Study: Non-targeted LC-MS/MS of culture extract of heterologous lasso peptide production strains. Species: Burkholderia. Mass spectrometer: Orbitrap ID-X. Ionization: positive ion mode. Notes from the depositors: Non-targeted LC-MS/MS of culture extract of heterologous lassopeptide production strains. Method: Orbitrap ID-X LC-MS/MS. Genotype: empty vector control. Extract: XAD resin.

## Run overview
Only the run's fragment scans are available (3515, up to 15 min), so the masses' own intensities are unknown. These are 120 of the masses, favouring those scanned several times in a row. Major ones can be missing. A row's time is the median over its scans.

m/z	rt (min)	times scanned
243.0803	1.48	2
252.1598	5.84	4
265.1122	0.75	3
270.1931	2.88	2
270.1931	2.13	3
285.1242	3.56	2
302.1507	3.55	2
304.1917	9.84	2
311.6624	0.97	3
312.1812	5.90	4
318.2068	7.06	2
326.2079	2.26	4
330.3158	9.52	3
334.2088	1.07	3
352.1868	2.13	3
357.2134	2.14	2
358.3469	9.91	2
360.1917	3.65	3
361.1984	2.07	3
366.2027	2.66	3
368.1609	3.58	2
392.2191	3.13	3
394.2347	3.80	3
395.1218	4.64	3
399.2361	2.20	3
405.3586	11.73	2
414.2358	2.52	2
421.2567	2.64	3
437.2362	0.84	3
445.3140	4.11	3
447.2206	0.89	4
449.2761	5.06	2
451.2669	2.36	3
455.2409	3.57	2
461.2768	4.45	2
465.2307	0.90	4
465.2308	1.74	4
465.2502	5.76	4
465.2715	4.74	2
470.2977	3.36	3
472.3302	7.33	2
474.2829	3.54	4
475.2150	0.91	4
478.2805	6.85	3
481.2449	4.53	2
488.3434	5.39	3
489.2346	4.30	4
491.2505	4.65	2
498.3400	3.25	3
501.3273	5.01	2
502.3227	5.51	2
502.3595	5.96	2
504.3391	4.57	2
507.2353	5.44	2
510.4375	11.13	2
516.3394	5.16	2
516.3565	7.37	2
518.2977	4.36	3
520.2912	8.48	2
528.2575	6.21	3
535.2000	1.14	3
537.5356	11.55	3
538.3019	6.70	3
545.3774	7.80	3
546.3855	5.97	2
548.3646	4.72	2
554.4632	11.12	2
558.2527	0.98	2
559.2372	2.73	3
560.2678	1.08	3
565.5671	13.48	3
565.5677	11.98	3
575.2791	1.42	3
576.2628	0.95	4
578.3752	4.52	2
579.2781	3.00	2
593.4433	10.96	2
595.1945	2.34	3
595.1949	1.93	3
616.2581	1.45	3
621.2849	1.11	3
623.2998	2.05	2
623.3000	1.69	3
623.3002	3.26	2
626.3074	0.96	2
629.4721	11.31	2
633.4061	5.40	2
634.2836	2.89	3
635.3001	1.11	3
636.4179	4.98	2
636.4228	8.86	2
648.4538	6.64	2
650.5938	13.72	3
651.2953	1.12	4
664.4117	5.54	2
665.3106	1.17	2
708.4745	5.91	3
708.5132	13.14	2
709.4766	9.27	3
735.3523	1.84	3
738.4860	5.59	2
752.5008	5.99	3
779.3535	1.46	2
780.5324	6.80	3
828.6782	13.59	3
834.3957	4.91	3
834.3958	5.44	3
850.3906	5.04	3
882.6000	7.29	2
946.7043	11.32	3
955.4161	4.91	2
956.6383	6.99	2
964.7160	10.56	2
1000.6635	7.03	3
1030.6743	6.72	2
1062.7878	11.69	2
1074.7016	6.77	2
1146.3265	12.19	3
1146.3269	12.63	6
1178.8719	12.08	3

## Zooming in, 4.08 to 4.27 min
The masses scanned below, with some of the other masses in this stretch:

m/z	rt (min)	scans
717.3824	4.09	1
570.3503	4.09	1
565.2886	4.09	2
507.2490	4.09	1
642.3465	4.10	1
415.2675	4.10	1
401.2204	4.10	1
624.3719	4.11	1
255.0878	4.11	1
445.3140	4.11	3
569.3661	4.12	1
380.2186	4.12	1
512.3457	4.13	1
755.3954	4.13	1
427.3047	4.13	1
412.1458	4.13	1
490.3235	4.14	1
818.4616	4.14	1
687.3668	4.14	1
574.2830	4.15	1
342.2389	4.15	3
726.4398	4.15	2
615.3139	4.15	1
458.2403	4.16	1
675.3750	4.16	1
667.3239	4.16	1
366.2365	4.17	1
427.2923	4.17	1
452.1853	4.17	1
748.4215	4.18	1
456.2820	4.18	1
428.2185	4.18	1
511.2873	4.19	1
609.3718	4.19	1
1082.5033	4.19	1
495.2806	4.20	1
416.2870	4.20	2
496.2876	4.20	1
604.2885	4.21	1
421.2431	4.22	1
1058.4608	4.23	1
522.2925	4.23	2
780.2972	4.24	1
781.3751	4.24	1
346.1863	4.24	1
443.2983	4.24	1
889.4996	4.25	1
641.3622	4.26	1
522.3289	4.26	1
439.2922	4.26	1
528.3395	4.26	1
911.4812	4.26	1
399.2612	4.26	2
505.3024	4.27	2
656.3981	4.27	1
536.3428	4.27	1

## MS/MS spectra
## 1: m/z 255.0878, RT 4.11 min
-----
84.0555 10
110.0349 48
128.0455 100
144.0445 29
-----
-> Ion formula C13H11N4O2+; adduct and structure open. (p = 0.99).
Peaks: m/z 144.0445 C9H6NO+; m/z 128.0455 C4H6N3O2+; m/z 110.0349 C4H4N3O+; m/z 84.0555 C3H6N3+

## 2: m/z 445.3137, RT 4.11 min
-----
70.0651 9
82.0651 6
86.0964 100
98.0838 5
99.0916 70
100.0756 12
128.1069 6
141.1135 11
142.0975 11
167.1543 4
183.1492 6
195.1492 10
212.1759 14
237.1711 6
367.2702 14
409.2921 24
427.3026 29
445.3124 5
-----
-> Likely formula C20H40N6O5 ([M+H]+, ion C20H41N6O5+). (p = 0.98).
Peaks: m/z 445.3124 C20H41N6O5+ (precursor); m/z 427.3026 C20H39N6O4+ (loss of H2O); m/z 409.2921 C20H37N6O3+ (loss of 2 H2O); m/z 367.2702 C19H35N4O3+ (loss of CH6N2O2); m/z 237.1711 C12H21N4O+; m/z 212.1759 C11H22N3O+; m/z 195.1492 C11H19N2O+; m/z 183.1492 C10H19N2O+; m/z 142.0975 C6H12N3O+; m/z 141.1135 C6H13N4+; m/z 128.1069 C7H14NO+; m/z 100.0756 C5H10NO+; m/z 99.0916 C5H11N2+; m/z 86.0964 C5H12N+; m/z 82.0651 C5H8N+; m/z 70.0651 C4H8N+

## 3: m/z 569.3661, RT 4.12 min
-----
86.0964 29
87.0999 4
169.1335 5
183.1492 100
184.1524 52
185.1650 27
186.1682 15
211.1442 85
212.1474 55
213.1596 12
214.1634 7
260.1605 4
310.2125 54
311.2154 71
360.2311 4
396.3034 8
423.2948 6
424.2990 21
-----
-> Likely formula C27H48N6O7 ([M+H]+, ion C27H49N6O7+). (p = 0.79).
Peaks: m/z 310.2125 C16H28N3O3+; m/z 260.1605 C11H22N3O4+; m/z 213.1596 C11H21N2O2+; m/z 211.1442 C11H19N2O2+; m/z 185.1650 C10H21N2O+; m/z 183.1492 C10H19N2O+; m/z 169.1335 C9H17N2O+; m/z 86.0964 C5H12N+
Candidates for C27H48N6O7 [M+H]+, with the chance of each: CCC(C)C(NC(=O)C(C)NC(=O)C(NC(=O)C1CCCN1)C(C)CC)C(=O)NC(C(=O)NCC(=O)O)C(C)C (0.18); CC(C)CC(NC(=O)CNC(=O)C(CC(C)C)NC(=O)C1CCCN1)C(=O)NC(CC(C)C)C(=O)NCC(=O)O (0.04); CCC(C)C(NC(=O)C(NC(=O)C(CC(C)C)NC(=O)C1CCCN1C(=O)C(N)CCC(N)=O)C(C)C)C(=O)O (in silico) (0.04); other (0.74)

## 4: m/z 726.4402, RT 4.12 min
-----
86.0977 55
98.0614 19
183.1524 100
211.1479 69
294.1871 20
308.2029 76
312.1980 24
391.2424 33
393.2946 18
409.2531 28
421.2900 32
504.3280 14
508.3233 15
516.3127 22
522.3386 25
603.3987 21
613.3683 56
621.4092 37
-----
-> Tentative composition C34H60N7O10+. (p = 0.53).
Peaks: m/z 621.4092 C29H57N4O10+; m/z 211.1479 C16H19+

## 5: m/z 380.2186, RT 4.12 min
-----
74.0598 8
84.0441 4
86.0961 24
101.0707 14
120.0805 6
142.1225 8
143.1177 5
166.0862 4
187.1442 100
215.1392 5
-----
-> Likely formula C19H29N3O5 ([M+H]+, ion C19H30N3O5+). (p = 1.00).
Peaks: m/z 215.1392 C10H19N2O3+; m/z 187.1442 C9H19N2O2+; m/z 166.0862 C9H12NO2+; m/z 143.1177 C7H15N2O+; m/z 142.1225 C8H16NO+; m/z 120.0805 C8H10N+; m/z 101.0707 C4H9N2O+; m/z 86.0961 C5H12N+; m/z 74.0598 C3H8NO+
Candidates for C19H29N3O5 [M+H]+, with the chance of each: Thr-Ile-Phe, CCC(C)C(NC(=O)C(N)C(C)O)C(=O)NC(Cc1ccccc1)C(=O)O (0.44); Thr-Leu-Phe, CC(C)CC(NC(=O)C(N)C(C)O)C(=O)NC(Cc1ccccc1)C(=O)O (0.07); other (0.49)

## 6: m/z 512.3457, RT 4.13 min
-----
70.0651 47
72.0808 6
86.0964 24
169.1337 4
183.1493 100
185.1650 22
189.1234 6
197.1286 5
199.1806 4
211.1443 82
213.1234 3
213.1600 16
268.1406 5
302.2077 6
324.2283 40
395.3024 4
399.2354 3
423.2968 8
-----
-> Small ions: 86.0964 C5H12N+, 72.0808 C4H10N+, 70.0651 C4H8N+. No formula scored well. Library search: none.

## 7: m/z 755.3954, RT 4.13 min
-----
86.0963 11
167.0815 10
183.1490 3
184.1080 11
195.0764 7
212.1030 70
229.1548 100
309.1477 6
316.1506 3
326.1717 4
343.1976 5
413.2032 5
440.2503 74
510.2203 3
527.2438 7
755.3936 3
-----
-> Likely formula C33H54N8O12 ([M+H]+, ion C33H55N8O12+). (p = 0.98).
Peaks: m/z 755.3936 C33H55N8O12+ (precursor); m/z 229.1548 C11H21N2O3+; m/z 212.1030 C9H14N3O3+; m/z 195.0764 C9H11N2O3+; m/z 184.1080 C8H14N3O2+; m/z 167.0815 C8H11N2O2+; m/z 86.0963 C5H12N+

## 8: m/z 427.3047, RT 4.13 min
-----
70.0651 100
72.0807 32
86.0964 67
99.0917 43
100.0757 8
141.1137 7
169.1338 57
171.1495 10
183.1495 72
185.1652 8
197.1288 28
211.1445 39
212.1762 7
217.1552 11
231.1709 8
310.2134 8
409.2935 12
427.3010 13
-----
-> Elutes with scan 2, and together they fit one molecule, C20H40N6O5, as [M+H]+ there and [M+H-H2O]+ here. Without that clue: Tentatively leupeptin, CC(=O)NC(CC(C)C)C(=O)NC(CC(C)C)C(=O)NC(C=O)CCCNC(=N)N or a related isomer (C20H38N6O4, [M+H]+). (p = 0.62).
Peaks: m/z 427.3010 C20H39N6O4+ (precursor); m/z 409.2935 C20H37N6O3+ (loss of H2O); m/z 310.2134 C16H28N3O3+; m/z 231.1709 C11H23N2O3+; m/z 217.1552 C10H21N2O3+; m/z 212.1762 C11H22N3O+; m/z 211.1445 C11H19N2O2+; m/z 197.1288 C10H17N2O2+; m/z 185.1652 C10H21N2O+; m/z 183.1495 C10H19N2O+; m/z 171.1495 C9H19N2O+; m/z 169.1338 C9H17N2O+; m/z 141.1137 C6H13N4+; m/z 100.0757 C5H10NO+; m/z 99.0917 C5H11N2+; m/z 86.0964 C5H12N+; m/z 72.0807 C4H10N+; m/z 70.0651 C4H8N+

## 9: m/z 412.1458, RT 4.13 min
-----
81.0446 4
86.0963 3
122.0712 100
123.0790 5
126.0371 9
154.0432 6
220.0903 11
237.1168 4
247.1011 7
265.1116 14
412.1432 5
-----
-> Small ions: 122.0712 C6H8N3+. Ranked ion formulas (unconfirmed): C20H22N5O3S+, score 0.09. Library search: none.

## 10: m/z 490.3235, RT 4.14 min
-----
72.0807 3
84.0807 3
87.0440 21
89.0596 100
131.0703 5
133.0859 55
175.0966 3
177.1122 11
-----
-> Likely COCCOCCOCCOCCOCCOCCOCCOCCOCCOCCO (C21H44O11, [M+NH4]+). (p = 0.72). Likely class: Organooxygen compounds.
Peaks: m/z 177.1122 C8H17O4+; m/z 131.0703 C6H11O3+; m/z 89.0596 C4H9O2+; m/z 87.0440 C4H7O2+
Candidates for C21H44O11 [M+NH4]+, with the chance of each: COCCOCCOCCOCCOCCOCCOCCOCCOCCOCCO (0.72); other (0.28)

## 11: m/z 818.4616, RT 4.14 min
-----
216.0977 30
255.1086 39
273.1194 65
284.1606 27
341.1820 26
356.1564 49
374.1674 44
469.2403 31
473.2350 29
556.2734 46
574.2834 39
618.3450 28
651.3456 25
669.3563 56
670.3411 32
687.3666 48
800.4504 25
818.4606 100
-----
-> Precursor loses H2O to 800.4504. No formula scored well. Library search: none.

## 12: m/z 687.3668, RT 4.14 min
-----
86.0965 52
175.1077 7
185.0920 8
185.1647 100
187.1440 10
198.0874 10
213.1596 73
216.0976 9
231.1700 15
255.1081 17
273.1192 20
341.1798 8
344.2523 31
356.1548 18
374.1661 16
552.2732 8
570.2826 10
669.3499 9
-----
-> Small ions: 86.0965 C5H12N+. No formula scored well. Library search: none.

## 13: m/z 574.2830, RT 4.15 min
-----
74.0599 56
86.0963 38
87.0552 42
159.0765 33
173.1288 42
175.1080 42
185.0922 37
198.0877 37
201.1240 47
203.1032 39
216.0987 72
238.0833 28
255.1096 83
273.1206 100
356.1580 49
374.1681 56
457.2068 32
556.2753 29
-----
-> Small ions: 173.1288 C8H17N2O2+, 159.0765 C6H11N2O3+, 87.0552 C3H7N2O+, 86.0963 C5H12N+, 74.0599 C3H8NO+. No formula scored well. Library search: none.

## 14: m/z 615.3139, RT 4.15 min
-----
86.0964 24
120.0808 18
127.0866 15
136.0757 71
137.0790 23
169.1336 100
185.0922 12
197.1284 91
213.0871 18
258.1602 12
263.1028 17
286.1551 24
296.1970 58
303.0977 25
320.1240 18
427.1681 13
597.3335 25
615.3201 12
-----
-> Small ions: 169.1336 C9H17N2O+, 136.0757 C8H10NO+, 127.0866 C6H11N2O+, 120.0808 C8H10N+, 86.0964 C5H12N+. No formula scored well. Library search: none.

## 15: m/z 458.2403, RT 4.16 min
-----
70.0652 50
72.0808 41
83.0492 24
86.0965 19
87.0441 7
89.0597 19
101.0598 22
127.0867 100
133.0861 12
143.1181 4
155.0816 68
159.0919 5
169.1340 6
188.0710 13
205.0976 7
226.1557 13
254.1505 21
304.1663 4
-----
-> Likely formula C23H31N5O5 ([M+H]+, ion C23H32N5O5+). (p = 0.90).
Peaks: m/z 304.1663 C16H22N3O3+; m/z 254.1505 C12H20N3O3+; m/z 226.1557 C11H20N3O2+; m/z 205.0976 C11H13N2O2+; m/z 188.0710 C11H10NO2+; m/z 169.1340 C9H17N2O+; m/z 159.0919 C10H11N2+; m/z 155.0816 C7H11N2O2+; m/z 127.0867 C6H11N2O+; m/z 101.0598 C5H9O2+; m/z 87.0441 C4H7O2+; m/z 86.0965 C5H12N+; m/z 83.0492 C5H7O+; m/z 72.0808 C4H10N+; m/z 70.0652 C4H8N+
Candidates for C23H31N5O5 [M+H]+, with the chance of each: CC(C)C(N)C(=O)NCC(=O)N1CCCC1C(=O)NC(Cc1c[nH]c2ccccc12)C(=O)O (in silico) (0.20); other (0.80)

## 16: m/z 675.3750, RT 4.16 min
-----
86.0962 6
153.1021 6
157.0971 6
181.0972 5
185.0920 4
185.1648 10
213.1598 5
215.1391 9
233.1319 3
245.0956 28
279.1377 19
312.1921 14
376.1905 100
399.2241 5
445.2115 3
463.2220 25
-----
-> Small ions: 157.0971 C7H13N2O2+, 153.1021 C8H13N2O+, 86.0962 C5H12N+. No formula scored well. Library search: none.

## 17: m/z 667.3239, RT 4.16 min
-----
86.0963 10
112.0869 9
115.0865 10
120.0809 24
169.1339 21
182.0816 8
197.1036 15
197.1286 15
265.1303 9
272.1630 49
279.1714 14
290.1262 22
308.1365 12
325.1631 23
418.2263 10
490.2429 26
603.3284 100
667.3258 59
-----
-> Small ions: 169.1339 C9H17N2O+, 120.0809 C8H10N+, 115.0865 C5H11N2O+, 112.0869 C5H10N3+, 86.0963 C5H12N+. No formula scored well. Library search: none.

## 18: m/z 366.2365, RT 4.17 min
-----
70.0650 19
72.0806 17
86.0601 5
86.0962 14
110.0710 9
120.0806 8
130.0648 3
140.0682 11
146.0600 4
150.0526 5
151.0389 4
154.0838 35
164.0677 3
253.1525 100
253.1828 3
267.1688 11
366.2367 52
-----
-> Likely formula C17H33N3O4 ([M+Na]+, ion C17H33N3NaO4+). (p = 0.93).
Peaks: m/z 366.2367 C17H33N3NaO4+ (precursor); m/z 267.1688 C12H24N2NaO3+ (loss of C5H9NO); m/z 253.1525 C11H22N2NaO3+; m/z 154.0838 C6H13NNaO2+; m/z 150.0526 C6H9NNaO2+; m/z 146.0600 C9H8NO+; m/z 140.0682 C5H11NNaO2+; m/z 120.0806 C8H10N+; m/z 110.0710 C5H8N3+; m/z 86.0962 C5H12N+; m/z 86.0601 C4H8NO+; m/z 72.0806 C4H10N+; m/z 70.0650 C4H8N+

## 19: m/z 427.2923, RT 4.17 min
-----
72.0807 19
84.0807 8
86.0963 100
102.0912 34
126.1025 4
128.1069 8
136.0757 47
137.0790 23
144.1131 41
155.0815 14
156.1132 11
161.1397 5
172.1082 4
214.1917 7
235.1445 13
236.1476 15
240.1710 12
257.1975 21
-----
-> Tentative composition C21H39N4O5+. (p = 0.57).
Peaks: m/z 257.1975 C12H25N4O2+; m/z 240.1710 C12H22N3O2+; m/z 235.1445 C13H19N2O2+; m/z 214.1917 C11H24N3O+; m/z 161.1397 C6H17N4O+; m/z 156.1132 C7H14N3O+; m/z 155.0815 C7H11N2O2+; m/z 144.1131 C6H14N3O+; m/z 136.0757 C8H10NO+; m/z 128.1069 C7H14NO+; m/z 102.0912 C5H12NO+; m/z 86.0963 C5H12N+; m/z 84.0807 C5H10N+; m/z 72.0807 C4H10N+

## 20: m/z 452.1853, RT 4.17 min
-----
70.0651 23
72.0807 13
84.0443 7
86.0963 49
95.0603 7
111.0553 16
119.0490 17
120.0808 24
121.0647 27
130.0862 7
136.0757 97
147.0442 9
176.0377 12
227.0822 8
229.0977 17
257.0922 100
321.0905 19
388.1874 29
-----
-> Ranked ion formulas (unconfirmed): C21H30N3O6S+, score 0.60. If right, neutral C21H29N3O6S, [M+H]+. Assuming C21H30N3O6S+: peaks explained: 388.1874 C20H26N3O5+, 321.0905 C15H17N2O4S+, 257.0922 C14H13N2O3+, 229.0977 C13H13N2O2+, 227.0822 C13H11N2O2+, 176.0377 C6H10NO3S+, 147.0442 C9H7O2+, 136.0757 C8H10NO+, 130.0862 C6H12NO2+, 121.0647 C8H9O+, 120.0808 C8H10N+, 119.0490 C8H7O+, 111.0553 C5H7N2O+, 95.0603 C5H7N2+, 86.0963 C5H12N+, 84.0443 C4H6NO+, 72.0807 C4H10N+, 70.0651 C4H8N+. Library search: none.

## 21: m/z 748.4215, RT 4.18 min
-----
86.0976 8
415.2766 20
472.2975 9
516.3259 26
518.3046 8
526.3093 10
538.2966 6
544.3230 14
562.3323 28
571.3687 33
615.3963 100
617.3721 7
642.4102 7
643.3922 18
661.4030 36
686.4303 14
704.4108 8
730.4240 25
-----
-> Ranked ion formulas (unconfirmed): C39H62N3O9S+, score 0.10. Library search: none.

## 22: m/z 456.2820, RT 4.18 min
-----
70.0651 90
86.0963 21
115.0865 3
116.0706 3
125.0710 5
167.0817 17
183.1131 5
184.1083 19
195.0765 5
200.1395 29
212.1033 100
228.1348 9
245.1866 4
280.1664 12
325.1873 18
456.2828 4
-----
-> Likely formula C21H37N5O6 ([M+H]+, ion C21H38N5O6+). (p = 0.90).
Peaks: m/z 456.2828 C21H38N5O6+ (precursor); m/z 325.1873 C15H25N4O4+; m/z 280.1664 C14H22N3O3+; m/z 245.1866 C12H25N2O3+; m/z 228.1348 C10H18N3O3+; m/z 212.1033 C9H14N3O3+; m/z 200.1395 C9H18N3O2+; m/z 195.0765 C9H11N2O3+; m/z 184.1083 C8H14N3O2+; m/z 183.1131 C9H15N2O2+; m/z 167.0817 C8H11N2O2+; m/z 125.0710 C6H9N2O+; m/z 86.0963 C5H12N+; m/z 70.0651 C4H8N+

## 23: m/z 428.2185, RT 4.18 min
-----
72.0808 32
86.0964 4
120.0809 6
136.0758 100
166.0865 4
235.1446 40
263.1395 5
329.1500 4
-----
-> Likely Tyr-Val-Phe, CC(C)C(NC(=O)C(N)Cc1ccc(O)cc1)C(=O)NC(Cc1ccccc1)C(=O)O or a close isomer (C23H29N3O5, [M+H]+). (p = 0.71).
Peaks: m/z 329.1500 C18H21N2O4+ (loss of C5H9NO); m/z 263.1395 C14H19N2O3+; m/z 235.1446 C13H19N2O2+; m/z 166.0865 C9H12NO2+; m/z 136.0758 C8H10NO+; m/z 120.0809 C8H10N+; m/z 72.0808 C4H10N+

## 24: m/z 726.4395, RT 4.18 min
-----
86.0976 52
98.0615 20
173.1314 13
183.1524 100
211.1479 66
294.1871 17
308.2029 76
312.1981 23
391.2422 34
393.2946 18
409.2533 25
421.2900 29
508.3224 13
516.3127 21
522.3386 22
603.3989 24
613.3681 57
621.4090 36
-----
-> Tentative composition C34H60N7O10+. (p = 0.53).
Peaks: m/z 621.4090 C29H57N4O10+; m/z 508.3224 C23H46N3O9+; m/z 312.1981 C9H26N7O5+; m/z 211.1479 C16H19+

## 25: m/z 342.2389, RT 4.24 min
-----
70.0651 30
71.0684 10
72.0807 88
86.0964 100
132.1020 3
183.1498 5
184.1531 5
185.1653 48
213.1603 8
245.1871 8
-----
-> Likely formula C17H31N3O4 ([M+H]+, ion C17H32N3O4+). (p = 0.93).
Peaks: m/z 213.1603 C11H21N2O2+; m/z 185.1653 C10H21N2O+; m/z 183.1498 C10H19N2O+; m/z 86.0964 C5H12N+; m/z 72.0807 C4H10N+; m/z 70.0651 C4H8N+

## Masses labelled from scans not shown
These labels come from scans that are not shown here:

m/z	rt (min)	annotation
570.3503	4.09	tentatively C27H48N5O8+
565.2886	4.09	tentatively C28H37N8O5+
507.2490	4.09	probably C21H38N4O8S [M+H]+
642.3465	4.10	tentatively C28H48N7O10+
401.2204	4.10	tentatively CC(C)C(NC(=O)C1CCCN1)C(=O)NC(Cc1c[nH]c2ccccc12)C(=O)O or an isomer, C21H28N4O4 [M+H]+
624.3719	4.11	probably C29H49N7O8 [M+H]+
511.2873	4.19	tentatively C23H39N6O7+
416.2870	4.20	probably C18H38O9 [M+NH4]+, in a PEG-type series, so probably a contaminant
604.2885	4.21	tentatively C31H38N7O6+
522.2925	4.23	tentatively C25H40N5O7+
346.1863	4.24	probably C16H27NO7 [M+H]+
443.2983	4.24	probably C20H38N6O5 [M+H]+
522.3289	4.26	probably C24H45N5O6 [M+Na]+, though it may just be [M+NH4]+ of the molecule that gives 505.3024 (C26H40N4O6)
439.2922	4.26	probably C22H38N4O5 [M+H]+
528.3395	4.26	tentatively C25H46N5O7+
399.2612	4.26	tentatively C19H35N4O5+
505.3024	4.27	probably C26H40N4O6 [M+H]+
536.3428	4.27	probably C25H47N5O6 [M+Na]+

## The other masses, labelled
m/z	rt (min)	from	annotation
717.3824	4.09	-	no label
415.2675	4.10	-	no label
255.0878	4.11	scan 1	C13H11N4O2+
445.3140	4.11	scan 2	probably C20H40N6O5 [M+H]+
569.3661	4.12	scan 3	probably C27H48N6O7 [M+H]+
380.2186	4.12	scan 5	probably C19H29N3O5 [M+H]+
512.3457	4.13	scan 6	no label
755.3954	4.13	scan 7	probably C33H54N8O12 [M+H]+
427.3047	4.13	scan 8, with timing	tentatively leupeptin or an isomer, C20H38N6O4 [M+H]+, though it may just be [M+H-H2O]+ of the molecule that gives 445.3140 (C20H40N6O5)
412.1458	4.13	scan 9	no label
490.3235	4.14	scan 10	likely COCCOCCOCCOCCOCCOCCOCCOCCOCCOCCO, C21H44O11 [M+NH4]+, usually a lab contaminant
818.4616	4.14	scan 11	no label
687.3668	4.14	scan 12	no label
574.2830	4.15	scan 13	no label
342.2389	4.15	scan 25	probably C17H31N3O4 [M+H]+
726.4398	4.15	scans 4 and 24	tentatively C34H60N7O10+
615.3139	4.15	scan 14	no label
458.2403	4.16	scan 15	probably C23H31N5O5 [M+H]+
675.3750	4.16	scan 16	no label
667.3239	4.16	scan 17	no label
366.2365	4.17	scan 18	probably C17H33N3O4 [M+Na]+
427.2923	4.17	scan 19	tentatively C21H39N4O5+
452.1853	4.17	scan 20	no label
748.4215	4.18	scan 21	no label
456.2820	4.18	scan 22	probably C21H37N5O6 [M+H]+
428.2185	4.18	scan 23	likely Tyr-Val-Phe or an isomer, C23H29N3O5 [M+H]+
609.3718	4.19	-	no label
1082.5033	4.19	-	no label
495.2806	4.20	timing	probably [M+Na]+ of the molecule that gives 490.3235 (likely COCCOCCOCCOCCOCCOCCOCCOCCOCCOCCO), usually a lab contaminant
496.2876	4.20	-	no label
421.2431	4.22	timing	probably [M+Na]+ of the molecule that gives 416.2870 (C18H38O9), in a PEG-type series, so probably a contaminant
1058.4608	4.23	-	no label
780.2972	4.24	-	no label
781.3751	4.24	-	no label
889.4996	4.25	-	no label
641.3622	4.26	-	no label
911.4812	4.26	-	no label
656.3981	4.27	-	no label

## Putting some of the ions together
- At 4.14 min, 2 masses probably come from one molecule, likely COCCOCCOCCOCCOCCOCCOCCOCCOCCOCCO (C21H44O11), usually a lab contaminant: 490.3235 [M+NH4]+ and 495.2806 [M+Na]+.
- At 4.20 min, 2 masses probably come from one molecule, C18H38O9, in a PEG-type series, so probably a contaminant: 416.2870 [M+NH4]+ and 421.2431 [M+Na]+.